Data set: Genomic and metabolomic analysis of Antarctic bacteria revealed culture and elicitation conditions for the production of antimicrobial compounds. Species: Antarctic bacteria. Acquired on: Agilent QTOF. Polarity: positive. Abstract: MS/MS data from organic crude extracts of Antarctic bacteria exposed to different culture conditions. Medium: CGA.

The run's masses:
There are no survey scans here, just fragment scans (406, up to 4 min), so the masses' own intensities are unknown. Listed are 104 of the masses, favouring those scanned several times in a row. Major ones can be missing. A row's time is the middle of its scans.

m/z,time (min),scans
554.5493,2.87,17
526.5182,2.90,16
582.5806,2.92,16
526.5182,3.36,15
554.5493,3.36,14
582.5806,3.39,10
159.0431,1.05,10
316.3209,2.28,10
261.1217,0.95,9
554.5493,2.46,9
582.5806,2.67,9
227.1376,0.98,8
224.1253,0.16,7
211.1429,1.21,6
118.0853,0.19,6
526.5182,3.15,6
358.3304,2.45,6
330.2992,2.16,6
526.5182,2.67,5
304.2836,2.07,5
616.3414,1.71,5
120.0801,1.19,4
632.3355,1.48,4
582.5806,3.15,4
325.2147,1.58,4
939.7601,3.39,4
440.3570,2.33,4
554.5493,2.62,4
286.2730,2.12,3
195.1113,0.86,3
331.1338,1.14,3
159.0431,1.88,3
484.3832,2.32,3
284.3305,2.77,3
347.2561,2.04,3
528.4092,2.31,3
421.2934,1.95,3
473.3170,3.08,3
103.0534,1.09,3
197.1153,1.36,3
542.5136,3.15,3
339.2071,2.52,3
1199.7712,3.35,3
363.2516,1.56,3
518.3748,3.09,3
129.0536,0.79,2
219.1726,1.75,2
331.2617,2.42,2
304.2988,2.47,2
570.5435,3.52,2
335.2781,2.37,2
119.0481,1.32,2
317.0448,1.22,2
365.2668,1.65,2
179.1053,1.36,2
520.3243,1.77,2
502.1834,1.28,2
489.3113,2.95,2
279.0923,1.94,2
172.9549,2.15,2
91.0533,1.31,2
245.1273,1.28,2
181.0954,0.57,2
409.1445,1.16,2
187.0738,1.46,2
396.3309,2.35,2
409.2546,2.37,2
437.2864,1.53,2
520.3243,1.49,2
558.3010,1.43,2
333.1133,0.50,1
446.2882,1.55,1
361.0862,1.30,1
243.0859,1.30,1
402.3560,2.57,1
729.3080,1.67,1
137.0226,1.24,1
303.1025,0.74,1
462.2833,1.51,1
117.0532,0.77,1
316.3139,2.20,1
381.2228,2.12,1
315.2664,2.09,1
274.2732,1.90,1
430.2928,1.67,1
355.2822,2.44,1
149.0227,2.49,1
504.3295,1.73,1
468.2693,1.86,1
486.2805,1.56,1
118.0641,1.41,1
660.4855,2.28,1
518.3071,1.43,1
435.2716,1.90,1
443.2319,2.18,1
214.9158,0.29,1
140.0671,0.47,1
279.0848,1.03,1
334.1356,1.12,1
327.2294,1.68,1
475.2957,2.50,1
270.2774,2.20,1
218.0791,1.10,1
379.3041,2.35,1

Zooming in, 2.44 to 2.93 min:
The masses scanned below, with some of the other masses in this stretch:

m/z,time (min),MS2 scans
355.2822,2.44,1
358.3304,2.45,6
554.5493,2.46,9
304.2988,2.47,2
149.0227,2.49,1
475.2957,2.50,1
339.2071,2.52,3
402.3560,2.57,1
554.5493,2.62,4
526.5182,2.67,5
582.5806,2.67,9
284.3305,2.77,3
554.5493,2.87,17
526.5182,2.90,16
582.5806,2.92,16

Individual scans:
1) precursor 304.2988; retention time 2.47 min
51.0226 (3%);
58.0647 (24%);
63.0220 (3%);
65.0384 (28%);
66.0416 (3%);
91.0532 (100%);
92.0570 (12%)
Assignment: Benzododecinium, CCCCCCCCCCCC[N+](C)(C)Cc1ccccc1 or a close isomer (C21H38N, [M]+). Estimated probability 0.90. Likely class: Benzene and substituted derivatives.
Peaks:
91.0532: C7H7+
65.0384: C5H5+
58.0647: C3H8N+

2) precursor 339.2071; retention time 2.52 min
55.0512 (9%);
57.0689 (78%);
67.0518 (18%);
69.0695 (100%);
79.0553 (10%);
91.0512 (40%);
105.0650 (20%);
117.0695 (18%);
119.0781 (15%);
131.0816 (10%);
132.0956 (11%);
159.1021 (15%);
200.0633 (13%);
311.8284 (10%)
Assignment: Ion formula probably C21H27N2O2+. A better scan would help confirm this. Estimated probability 0.73.
Peaks:
131.0816: C5H11N2O2+
117.0695: C9H9+
105.0650: C3H9N2O2+
91.0512: C2H7N2O2+
79.0553: C6H7+
69.0695: C5H9+
57.0689: C4H9+

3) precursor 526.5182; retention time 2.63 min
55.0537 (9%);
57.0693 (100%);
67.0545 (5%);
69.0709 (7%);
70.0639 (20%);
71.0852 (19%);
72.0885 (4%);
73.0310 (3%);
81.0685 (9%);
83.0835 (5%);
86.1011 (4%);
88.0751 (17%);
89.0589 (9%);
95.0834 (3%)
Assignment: The ion is C33H68NO3+. Estimated probability 0.96.
Peaks:
81.0685: C6H9+
71.0852: C5H11+
69.0709: C5H9+
67.0545: C5H7+
57.0693: C4H9+
55.0537: C4H7+

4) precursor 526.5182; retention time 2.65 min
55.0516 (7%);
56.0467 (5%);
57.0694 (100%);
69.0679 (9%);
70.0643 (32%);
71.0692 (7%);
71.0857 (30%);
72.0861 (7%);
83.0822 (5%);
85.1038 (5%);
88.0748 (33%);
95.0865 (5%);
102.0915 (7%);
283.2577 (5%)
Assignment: The ion is C33H68NO3+. Estimated probability 0.96.
Peaks:
95.0865: C7H11+
71.0857: C5H11+
57.0694: C4H9+

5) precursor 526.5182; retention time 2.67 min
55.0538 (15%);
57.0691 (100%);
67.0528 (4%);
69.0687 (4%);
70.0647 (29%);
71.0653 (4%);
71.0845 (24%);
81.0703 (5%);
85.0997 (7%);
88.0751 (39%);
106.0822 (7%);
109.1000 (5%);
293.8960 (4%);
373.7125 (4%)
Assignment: The ion is C33H68NO3+. Estimated probability 0.96.
Peaks:
109.1000: C8H13+
85.0997: C6H13+
81.0703: C6H9+
71.0845: C5H11+
69.0687: C5H9+
57.0691: C4H9+
55.0538: C4H7+

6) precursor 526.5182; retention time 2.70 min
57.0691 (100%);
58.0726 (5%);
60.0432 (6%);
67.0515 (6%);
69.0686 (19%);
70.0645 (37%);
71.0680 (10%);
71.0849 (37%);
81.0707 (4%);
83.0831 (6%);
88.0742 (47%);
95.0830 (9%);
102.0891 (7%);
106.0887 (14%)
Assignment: The ion is C33H68NO3+. Estimated probability 0.96.
Peaks:
71.0849: C5H11+
69.0686: C5H9+
57.0691: C4H9+

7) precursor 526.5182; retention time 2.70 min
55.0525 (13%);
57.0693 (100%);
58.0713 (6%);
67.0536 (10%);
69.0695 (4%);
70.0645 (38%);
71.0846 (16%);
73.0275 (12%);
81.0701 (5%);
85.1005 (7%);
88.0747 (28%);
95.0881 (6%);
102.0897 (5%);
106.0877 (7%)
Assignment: The ion is C33H68NO3+. Estimated probability 0.96.
Peaks:
85.1005: C6H13+
81.0701: C6H9+
73.0275: C3H5O2+
71.0846: C5H11+
69.0695: C5H9+
67.0536: C5H7+
57.0693: C4H9+
55.0525: C4H7+

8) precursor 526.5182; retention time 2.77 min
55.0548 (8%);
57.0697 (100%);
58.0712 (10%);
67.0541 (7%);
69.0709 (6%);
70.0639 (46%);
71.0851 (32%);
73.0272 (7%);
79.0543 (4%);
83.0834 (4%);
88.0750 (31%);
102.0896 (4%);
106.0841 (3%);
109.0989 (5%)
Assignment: The ion is C33H68NO3+. Estimated probability 0.96.
Peaks:
73.0272: C3H5O2+
71.0851: C5H11+
69.0709: C5H9+
67.0541: C5H7+
57.0697: C4H9+
55.0548: C4H7+

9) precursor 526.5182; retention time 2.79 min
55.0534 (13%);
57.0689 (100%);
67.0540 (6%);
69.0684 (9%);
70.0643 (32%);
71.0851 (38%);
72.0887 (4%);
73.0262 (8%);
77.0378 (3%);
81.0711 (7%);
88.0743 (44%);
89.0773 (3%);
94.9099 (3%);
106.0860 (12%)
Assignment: The ion is C33H68NO3+. Estimated probability 0.96.
Peaks:
81.0711: C6H9+
71.0851: C5H11+
69.0684: C5H9+
67.0540: C5H7+
57.0689: C4H9+
55.0534: C4H7+

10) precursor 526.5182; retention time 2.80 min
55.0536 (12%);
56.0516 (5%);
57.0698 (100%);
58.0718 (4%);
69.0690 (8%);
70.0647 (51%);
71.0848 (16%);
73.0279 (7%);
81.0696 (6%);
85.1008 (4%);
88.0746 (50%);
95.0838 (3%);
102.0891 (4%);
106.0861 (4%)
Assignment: The ion is C33H68NO3+. Estimated probability 0.96.
Peaks:
85.1008: C6H13+
81.0696: C6H9+
73.0279: C3H5O2+
71.0848: C5H11+
69.0690: C5H9+
57.0698: C4H9+
55.0536: C4H7+

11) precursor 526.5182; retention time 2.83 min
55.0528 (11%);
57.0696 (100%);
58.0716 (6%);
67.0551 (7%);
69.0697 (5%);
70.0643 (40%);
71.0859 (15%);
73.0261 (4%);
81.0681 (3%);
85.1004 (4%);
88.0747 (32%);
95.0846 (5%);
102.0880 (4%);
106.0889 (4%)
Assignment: The ion is C33H68NO3+. Estimated probability 0.96.
Peaks:
95.0846: C7H11+
85.1004: C6H13+
71.0859: C5H11+
69.0697: C5H9+
67.0551: C5H7+
57.0696: C4H9+
55.0528: C4H7+

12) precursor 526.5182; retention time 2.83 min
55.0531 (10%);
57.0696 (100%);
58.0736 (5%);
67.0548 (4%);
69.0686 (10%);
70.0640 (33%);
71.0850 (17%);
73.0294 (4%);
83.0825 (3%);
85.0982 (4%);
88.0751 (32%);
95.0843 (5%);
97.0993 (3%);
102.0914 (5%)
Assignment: The ion is C33H68NO3+. Estimated probability 0.96.
Peaks:
95.0843: C7H11+
73.0294: C3H5O2+
71.0850: C5H11+
69.0686: C5H9+
57.0696: C4H9+
55.0531: C4H7+

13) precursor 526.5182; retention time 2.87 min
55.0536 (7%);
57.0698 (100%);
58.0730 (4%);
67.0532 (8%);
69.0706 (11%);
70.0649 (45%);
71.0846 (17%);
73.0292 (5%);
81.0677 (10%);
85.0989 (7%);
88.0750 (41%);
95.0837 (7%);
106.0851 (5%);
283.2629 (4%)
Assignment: The ion is C33H68NO3+. Estimated probability 0.96.
Peaks:
95.0837: C7H11+
73.0292: C3H5O2+
71.0846: C5H11+
69.0706: C5H9+
67.0532: C5H7+
57.0698: C4H9+
55.0536: C4H7+

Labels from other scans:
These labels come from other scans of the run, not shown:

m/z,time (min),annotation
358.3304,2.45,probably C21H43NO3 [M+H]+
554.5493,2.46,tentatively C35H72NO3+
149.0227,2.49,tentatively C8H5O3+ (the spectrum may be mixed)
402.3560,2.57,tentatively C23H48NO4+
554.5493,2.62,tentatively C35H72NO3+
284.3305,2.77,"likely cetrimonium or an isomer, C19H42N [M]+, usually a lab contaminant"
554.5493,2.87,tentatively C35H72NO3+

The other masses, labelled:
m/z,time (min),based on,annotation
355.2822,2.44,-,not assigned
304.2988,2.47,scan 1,"Benzododecinium or an isomer, C21H38N [M]+, usually a lab contaminant"
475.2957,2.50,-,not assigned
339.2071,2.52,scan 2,tentatively C21H27N2O2+
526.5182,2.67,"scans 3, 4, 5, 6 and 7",C33H68NO3+
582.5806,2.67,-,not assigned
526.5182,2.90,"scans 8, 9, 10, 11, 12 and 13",C33H68NO3+
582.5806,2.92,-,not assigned